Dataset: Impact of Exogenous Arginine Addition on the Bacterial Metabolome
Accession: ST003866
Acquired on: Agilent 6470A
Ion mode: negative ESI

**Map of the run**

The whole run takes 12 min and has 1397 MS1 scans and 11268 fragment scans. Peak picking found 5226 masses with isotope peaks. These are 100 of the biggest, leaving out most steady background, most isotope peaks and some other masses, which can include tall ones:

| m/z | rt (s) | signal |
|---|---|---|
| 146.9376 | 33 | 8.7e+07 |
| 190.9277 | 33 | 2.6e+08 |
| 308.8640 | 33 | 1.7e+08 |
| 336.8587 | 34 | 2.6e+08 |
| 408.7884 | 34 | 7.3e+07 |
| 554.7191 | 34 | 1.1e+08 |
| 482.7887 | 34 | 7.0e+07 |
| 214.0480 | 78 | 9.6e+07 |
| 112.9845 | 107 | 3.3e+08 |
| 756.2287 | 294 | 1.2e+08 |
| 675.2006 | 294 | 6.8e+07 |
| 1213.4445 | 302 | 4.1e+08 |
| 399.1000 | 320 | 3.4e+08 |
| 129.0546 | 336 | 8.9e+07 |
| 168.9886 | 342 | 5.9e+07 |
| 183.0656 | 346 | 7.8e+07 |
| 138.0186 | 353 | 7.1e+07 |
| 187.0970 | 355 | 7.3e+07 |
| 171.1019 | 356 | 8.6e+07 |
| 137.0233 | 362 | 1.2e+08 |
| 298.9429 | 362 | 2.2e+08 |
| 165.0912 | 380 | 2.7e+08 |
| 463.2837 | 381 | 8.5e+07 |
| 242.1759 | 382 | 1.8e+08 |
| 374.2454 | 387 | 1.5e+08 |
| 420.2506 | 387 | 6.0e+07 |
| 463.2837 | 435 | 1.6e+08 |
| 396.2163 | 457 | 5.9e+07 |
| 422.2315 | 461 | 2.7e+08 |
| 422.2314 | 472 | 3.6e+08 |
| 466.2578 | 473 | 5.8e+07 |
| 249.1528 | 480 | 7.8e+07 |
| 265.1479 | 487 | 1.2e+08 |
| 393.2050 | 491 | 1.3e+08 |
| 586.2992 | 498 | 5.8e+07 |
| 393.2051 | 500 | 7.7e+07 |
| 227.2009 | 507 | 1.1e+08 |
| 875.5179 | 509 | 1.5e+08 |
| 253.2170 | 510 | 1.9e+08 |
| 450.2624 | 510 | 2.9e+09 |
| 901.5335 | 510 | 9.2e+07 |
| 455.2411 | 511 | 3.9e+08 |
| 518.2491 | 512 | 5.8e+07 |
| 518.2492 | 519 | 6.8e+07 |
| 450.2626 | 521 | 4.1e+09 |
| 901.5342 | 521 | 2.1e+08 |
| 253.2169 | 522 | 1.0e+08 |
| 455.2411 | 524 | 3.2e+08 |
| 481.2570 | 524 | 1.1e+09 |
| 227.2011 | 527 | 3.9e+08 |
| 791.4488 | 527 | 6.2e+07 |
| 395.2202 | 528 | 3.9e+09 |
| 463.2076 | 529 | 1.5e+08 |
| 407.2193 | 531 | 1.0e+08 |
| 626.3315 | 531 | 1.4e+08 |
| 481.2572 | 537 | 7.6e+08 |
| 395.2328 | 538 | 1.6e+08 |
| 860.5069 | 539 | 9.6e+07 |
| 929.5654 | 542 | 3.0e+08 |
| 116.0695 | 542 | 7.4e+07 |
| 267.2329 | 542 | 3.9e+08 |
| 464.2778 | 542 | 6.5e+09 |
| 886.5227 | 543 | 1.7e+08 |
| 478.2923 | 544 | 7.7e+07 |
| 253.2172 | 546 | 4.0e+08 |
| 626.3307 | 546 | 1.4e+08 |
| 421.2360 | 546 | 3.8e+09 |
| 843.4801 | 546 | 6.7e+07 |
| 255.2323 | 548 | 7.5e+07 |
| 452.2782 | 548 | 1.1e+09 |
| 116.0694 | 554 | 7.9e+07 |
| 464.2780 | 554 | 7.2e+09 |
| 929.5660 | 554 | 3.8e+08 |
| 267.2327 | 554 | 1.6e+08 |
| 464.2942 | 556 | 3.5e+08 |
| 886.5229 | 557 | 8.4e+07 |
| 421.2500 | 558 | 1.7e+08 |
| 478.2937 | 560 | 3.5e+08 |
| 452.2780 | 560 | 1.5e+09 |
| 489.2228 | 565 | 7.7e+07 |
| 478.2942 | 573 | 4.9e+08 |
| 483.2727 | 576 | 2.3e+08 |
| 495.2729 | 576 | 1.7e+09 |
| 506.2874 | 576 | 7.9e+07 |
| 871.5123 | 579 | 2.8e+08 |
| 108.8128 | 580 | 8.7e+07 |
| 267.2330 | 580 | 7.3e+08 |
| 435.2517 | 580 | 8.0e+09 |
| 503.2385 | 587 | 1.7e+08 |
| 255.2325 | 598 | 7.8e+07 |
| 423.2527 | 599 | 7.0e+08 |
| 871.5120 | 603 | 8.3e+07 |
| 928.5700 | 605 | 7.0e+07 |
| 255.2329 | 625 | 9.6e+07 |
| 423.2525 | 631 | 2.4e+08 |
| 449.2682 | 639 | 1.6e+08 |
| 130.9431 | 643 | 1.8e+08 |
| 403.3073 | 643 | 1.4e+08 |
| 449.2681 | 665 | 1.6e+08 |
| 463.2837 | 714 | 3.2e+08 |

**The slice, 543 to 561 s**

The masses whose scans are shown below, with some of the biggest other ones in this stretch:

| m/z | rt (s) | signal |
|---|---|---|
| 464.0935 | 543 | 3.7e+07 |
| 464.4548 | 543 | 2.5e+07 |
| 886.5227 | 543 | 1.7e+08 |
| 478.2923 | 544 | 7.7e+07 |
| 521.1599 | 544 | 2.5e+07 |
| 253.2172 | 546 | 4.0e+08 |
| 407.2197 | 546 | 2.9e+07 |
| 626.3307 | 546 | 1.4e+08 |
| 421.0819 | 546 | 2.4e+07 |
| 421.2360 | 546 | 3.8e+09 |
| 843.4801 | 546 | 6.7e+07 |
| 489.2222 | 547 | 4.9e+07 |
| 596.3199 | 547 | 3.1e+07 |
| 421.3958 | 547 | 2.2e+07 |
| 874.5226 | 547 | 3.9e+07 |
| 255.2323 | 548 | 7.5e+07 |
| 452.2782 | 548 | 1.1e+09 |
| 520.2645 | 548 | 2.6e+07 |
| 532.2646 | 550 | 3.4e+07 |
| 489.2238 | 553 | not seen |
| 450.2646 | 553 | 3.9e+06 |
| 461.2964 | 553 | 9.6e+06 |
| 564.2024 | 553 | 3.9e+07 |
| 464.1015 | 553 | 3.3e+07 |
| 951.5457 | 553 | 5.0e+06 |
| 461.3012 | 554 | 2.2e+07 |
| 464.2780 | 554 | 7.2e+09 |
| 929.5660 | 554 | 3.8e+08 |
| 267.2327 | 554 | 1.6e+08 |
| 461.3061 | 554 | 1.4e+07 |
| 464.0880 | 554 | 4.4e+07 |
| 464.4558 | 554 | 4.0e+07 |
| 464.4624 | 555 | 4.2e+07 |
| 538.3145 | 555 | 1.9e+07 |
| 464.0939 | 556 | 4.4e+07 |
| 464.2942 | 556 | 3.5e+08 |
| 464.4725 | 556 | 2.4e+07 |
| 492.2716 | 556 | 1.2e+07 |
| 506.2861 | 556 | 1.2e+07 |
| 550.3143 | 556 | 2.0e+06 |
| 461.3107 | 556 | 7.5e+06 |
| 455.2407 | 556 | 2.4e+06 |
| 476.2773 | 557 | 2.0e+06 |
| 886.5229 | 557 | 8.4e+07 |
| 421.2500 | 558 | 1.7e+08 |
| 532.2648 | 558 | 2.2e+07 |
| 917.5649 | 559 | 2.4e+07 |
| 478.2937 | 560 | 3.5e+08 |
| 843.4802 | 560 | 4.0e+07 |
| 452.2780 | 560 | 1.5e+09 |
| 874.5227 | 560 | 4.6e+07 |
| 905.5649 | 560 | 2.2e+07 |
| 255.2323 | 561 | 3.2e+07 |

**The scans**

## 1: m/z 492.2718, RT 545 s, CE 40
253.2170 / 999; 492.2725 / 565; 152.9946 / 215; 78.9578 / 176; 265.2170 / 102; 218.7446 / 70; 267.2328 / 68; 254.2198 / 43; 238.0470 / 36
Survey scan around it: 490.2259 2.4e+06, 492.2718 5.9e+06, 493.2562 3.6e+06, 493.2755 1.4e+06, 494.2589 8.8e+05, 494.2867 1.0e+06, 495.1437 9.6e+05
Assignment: Probably PE 18:1, C23H44NO8P, as [M-H]-.
Assigned peaks:
  78.9578 O3P-
  152.9946 C3H6O5P-
  253.2170 C16H29O2-
  265.2170 C17H29O2-
  267.2328 C17H31O2-
  492.2725 C23H43NO8P- (precursor)

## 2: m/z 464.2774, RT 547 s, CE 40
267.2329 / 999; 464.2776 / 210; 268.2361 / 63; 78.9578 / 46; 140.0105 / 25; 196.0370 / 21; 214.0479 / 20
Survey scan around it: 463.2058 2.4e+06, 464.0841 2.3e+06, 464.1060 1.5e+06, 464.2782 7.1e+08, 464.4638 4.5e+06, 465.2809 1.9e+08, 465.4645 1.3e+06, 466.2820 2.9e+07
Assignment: Level 3: LPE 17:1 | C22H44NO7P | [M-H]-.
Assigned peaks:
  78.9578 O3P-
  267.2329 C17H31O2-
  464.2776 C22H43NO7P- (precursor)

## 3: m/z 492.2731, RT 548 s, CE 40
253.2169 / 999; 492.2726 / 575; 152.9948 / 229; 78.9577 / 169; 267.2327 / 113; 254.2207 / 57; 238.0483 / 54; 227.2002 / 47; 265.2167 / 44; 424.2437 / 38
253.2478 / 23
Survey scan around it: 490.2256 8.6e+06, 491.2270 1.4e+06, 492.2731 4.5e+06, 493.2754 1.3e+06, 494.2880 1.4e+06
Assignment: Probably PE 18:1, C23H44NO8P, as [M-H]-.
Assigned peaks:
  78.9577 O3P-
  152.9948 C3H6O5P-
  227.2002 C14H27O2-
  253.2169 C16H29O2-
  265.2167 C17H29O2-
  267.2327 C17H31O2-
  492.2726 C23H43NO8P- (precursor)

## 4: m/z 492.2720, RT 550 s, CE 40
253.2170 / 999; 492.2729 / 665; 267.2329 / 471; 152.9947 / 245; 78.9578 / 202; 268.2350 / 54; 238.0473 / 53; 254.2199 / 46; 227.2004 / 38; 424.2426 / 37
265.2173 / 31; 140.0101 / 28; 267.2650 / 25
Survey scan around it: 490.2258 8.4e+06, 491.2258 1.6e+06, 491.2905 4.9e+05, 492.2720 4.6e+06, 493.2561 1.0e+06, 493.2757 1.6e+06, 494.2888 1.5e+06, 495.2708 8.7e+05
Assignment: Probably PE 18:1, C23H44NO8P, as [M-H]-.
Assigned peaks:
  78.9578 O3P-
  152.9947 C3H6O5P-
  238.0473 C7H13NO6P-
  253.2170 C16H29O2-
  267.2329 C17H31O2-
  492.2729 C23H43NO8P- (precursor)

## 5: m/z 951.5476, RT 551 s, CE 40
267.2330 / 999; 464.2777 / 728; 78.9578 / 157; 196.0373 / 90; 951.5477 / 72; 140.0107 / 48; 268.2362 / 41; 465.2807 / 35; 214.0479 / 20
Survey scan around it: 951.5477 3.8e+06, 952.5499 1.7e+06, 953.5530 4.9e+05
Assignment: Comes out with scan 2, and the two masses fit one molecule, C22H44NO7P, as [M-H]- there and [2M+Na-2H]- here. So this ion is probably C44H86N2NaO14P2-.
Assigned peaks:
  78.9578 O3P-
  267.2330 C17H31O2-
  951.5477 C44H86N2NaO14P2- (precursor)

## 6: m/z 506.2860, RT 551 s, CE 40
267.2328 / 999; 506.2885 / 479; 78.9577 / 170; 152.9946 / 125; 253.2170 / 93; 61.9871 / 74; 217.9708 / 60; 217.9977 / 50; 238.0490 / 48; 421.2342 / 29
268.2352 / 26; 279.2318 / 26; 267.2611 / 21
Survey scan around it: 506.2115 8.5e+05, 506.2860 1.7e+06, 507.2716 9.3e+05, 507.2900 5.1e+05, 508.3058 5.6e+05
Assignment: Ion C24H45NO8P-, likely [M-H]- of C24H46NO8P; structure open. Likely class: Glycerophospholipids.
Assigned peaks:
  78.9577 O3P-
  152.9946 C3H6O5P-
  253.2170 C16H29O2-
  267.2328 C17H31O2-
  506.2885 C24H45NO8P- (precursor)

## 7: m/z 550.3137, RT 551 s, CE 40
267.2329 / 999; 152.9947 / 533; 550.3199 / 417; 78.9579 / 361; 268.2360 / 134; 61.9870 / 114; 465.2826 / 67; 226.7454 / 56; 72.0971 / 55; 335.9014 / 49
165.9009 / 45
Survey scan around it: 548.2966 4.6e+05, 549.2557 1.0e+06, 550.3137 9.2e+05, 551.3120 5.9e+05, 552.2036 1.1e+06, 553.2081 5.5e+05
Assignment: Unknown.

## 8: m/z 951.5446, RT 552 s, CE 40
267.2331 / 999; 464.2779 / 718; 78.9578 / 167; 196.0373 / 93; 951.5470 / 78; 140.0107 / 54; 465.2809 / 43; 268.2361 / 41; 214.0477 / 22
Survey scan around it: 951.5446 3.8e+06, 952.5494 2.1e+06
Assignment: Appears at about the same time as scan 2, and together they fit one molecule, C22H44NO7P, as [M-H]- there and [2M+Na-2H]- here. That would make the ion C44H86N2NaO14P2-.
Assigned peaks:
  78.9578 O3P-
  267.2331 C17H31O2-
  951.5470 C44H86N2NaO14P2- (precursor)

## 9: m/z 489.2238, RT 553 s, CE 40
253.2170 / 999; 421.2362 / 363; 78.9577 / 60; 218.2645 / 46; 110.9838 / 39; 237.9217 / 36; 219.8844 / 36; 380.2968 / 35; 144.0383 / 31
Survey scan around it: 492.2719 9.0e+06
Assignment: Ion C21H39NaO9P-, likely [M-H+HCOONa]- of C20H39O7P; structure open. Likely class: Glycerophospholipids. This ion alone may not settle the call.
Assigned peaks:
  78.9577 O3P-
  253.2170 C16H29O2-
  421.2362 C20H38O7P- loss of CHNaO2

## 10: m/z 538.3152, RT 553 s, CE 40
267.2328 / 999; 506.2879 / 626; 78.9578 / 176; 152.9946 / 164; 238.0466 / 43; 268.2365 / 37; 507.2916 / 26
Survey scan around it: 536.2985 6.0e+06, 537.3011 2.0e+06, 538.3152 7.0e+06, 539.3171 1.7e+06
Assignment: Best ion formula, uncertain: C25H49NO9P-. This ion alone may not settle the call.
Assigned peaks:
  78.9578 O3P-
  152.9946 C3H6O5P-
  238.0466 C7H13NO6P-
  267.2328 C17H31O2-
  506.2879 C24H45NO8P- loss of CH4O

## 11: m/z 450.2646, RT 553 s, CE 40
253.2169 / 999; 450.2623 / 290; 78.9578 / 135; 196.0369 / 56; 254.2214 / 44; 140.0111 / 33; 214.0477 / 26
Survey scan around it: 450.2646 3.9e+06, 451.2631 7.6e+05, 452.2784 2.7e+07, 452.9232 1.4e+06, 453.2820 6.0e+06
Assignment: Tentatively the lipid LPE 16:1 (C21H42NO7P, [M-H]-).
Assigned peaks:
  78.9578 O3P-
  196.0369 C5H11NO5P-
  253.2169 C16H29O2-
  450.2623 C21H41NO7P- (precursor)

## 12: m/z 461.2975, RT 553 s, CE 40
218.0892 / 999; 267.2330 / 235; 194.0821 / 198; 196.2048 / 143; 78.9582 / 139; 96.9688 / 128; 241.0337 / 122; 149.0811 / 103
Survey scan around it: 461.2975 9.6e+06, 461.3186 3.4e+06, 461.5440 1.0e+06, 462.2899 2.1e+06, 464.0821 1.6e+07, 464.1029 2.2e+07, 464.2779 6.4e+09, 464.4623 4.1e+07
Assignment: Ranked ion formulas (unconfirmed): C21H41N4O7-, score 0.10.

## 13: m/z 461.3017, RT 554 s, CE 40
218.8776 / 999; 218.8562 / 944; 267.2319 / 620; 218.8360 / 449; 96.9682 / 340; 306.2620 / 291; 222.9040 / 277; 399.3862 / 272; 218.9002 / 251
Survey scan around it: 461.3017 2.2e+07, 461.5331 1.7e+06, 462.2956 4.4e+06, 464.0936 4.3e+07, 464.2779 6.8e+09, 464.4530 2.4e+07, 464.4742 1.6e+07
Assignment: Best ion formula, uncertain: C26H41N2O5-. Much of the strong signal is not assigned to this ion.

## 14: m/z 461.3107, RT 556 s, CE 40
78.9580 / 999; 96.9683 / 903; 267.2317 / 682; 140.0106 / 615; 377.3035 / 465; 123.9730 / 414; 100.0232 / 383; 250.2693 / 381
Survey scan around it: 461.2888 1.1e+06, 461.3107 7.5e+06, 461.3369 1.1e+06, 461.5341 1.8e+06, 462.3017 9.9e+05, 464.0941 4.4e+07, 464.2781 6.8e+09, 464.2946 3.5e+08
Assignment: Best ion formula, uncertain: C24H45O8-. Much of the strong signal is not assigned to this ion.

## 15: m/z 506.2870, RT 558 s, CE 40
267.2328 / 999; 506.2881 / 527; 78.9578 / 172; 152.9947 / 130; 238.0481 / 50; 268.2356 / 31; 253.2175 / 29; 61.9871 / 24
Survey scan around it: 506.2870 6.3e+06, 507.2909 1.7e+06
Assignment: Appears at about the same time as scan 10, whose fragments include this mass, so it may be a piece formed before the scan. Going by this scan only: Ion C24H45NO8P-, likely [M-H]- of C24H46NO8P; structure open. Likely class: Glycerophospholipids.
Assigned peaks:
  78.9578 O3P-
  152.9947 C3H6O5P-
  238.0481 C7H13NO6P-
  267.2328 C17H31O2-
  506.2881 C24H45NO8P- (precursor)

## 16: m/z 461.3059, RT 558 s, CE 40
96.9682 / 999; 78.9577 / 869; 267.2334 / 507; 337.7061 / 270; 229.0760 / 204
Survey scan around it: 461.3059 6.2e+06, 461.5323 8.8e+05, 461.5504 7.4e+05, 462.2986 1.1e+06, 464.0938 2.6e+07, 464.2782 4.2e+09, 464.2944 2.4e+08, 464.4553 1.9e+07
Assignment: Ranked ion formulas (unconfirmed): C24H46O6P-, score 0.14.

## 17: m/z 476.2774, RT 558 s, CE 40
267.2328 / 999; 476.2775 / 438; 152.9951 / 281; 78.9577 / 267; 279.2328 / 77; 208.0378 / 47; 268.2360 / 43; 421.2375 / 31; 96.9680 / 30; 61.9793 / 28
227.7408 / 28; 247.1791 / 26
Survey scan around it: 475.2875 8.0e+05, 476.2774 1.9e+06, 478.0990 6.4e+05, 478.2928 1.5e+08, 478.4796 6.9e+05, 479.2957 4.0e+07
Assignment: Best ion formula, uncertain: C23H43NO7P-. This ion alone may not settle the call.
Assigned peaks:
  78.9577 O3P-
  152.9951 C3H6O5P-
  208.0378 C6H11NO5P-
  267.2328 C17H31O2-
  279.2328 C18H31O2-
  476.2775 C23H43NO7P- (precursor)

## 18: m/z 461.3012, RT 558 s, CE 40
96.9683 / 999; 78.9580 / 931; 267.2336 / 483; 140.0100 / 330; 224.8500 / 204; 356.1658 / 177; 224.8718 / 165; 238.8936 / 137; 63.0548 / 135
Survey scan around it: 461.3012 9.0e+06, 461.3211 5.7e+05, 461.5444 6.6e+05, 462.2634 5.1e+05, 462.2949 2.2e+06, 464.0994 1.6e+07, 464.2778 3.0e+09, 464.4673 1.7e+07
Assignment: Ranked ion formulas (unconfirmed): C24H46O6P-, score 0.33.

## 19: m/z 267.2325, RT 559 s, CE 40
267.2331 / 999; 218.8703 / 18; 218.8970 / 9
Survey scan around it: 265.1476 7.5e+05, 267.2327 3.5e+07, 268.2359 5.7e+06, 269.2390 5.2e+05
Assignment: Comes out with scan 2, whose fragments include this mass, so it may be a piece formed before the scan. Going by this scan only: Ion formula C17H31O2-; adduct and structure open. This scan alone may not settle the call.

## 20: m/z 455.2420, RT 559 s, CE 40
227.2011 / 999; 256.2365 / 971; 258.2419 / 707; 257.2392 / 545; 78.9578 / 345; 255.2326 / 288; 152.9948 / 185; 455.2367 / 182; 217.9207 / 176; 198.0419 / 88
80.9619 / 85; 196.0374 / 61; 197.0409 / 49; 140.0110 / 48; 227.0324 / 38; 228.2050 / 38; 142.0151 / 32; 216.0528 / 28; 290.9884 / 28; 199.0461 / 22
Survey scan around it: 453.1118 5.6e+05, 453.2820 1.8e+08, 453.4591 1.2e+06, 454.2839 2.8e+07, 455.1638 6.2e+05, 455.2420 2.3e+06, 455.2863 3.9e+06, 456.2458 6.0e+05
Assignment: Best ion formula, uncertain: C20H40O9P-. Likely class: Glycerophospholipids. The spectrum may be mixed.
Assigned peaks:
  78.9578 O3P-
  152.9948 C3H6O5P-
  227.2011 C14H27O2-
  255.2326 C16H31O2-
  455.2367 C20H40O9P- (precursor)

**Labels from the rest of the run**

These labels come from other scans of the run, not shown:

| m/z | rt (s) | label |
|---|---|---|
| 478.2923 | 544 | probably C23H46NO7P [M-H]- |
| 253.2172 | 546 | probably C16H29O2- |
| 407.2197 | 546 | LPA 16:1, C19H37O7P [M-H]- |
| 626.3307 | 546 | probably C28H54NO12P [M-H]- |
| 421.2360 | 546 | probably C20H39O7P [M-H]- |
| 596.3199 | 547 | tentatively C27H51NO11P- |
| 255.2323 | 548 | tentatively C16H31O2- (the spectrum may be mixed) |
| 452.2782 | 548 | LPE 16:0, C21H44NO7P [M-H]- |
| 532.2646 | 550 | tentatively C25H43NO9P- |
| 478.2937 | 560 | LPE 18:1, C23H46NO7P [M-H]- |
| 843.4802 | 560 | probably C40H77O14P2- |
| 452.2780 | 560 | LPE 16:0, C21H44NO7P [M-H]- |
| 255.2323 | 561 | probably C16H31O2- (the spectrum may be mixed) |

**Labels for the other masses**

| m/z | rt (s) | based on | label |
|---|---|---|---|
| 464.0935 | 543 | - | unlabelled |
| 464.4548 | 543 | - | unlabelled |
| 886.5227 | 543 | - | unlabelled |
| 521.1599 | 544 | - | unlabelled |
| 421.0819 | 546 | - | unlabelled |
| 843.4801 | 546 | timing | probably [2M-H]- of the molecule that gives 421.2360 (C20H39O7P) |
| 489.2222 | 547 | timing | probably [M-H+CH3COONa]- of the molecule that gives 407.2197 (LPA 16:1) |
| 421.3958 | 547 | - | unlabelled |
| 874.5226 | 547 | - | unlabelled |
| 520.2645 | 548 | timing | probably [M-H+HCOONa]- of the molecule that gives 452.2782 (LPE 16:0) |
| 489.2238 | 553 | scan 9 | probably C20H39O7P [M-H+HCOONa]- (not in the survey scan, so doubtful) |
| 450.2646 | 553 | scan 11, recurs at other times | tentatively LPE 16:1, C21H42NO7P [M-H]- (perhaps background, or a peak's tail) |
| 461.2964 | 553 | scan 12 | unlabelled |
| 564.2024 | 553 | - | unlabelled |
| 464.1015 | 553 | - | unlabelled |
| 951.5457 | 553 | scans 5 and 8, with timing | probably [2M+Na-2H]- of the molecule that gives 464.2780 (LPE 17:1) |
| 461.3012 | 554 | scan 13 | tentatively C26H41N2O5- (the spectrum may be mixed) |
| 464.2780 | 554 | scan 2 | LPE 17:1, C22H44NO7P [M-H]- |
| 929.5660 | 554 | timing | probably [2M-H]- of the molecule that gives 464.2780 (LPE 17:1) |
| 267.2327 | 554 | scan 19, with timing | C17H31O2-, probably an in-source fragment of the molecule that gives 464.2780 (LPE 17:1) |
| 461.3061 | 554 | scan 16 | unlabelled |
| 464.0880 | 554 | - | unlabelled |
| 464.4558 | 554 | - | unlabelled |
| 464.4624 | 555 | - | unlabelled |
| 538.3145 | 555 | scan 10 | tentatively C25H49NO9P- |
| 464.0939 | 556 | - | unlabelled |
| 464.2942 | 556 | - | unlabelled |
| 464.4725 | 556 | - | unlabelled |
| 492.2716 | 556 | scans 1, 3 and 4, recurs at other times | likely PE 18:1, C23H44NO8P [M-H]- (perhaps background, or a peak's tail) |
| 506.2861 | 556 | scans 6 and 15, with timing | C24H45NO8P-, probably an in-source fragment of the molecule that gives 538.3145 (tentatively C25H49NO9P-) |
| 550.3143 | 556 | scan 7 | unlabelled |
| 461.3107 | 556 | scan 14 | tentatively C24H45O8- (the spectrum may be mixed) |
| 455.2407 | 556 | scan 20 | tentatively C20H40O9P- (the spectrum may be mixed) |
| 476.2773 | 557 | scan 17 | tentatively C23H43NO7P- |
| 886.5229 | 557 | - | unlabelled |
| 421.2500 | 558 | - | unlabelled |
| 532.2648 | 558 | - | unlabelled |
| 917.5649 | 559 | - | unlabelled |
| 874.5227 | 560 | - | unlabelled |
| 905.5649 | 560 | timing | probably [2M-H]- of the molecule that gives 452.2780 (LPE 16:0) |

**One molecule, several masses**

- At 546 s, 2 masses probably come from one molecule, LPA 16:1 (C19H37O7P): 407.2197 [M-H]- and 489.2222 [M-H+CH3COONa]-.
- At 546 s, 2 masses probably come from one molecule, C20H39O7P: 421.2360 [M-H]- and 843.4801 [2M-H]-.
- At 548 s, 2 masses probably come from one molecule, LPE 16:0 (C21H44NO7P): 452.2782 [M-H]- and 520.2645 [M-H+HCOONa]-.
- At 554 s, 4 masses probably come from one molecule, LPE 17:1 (C22H44NO7P): 464.2780 [M-H]-, 929.5660 [2M-H]-, 951.5457 [2M+Na-2H]- and 267.2327 fragment.
- At 560 s, 2 masses probably come from one molecule, LPE 16:0 (C21H44NO7P): 452.2780 [M-H]- and 905.5649 [2M-H]-.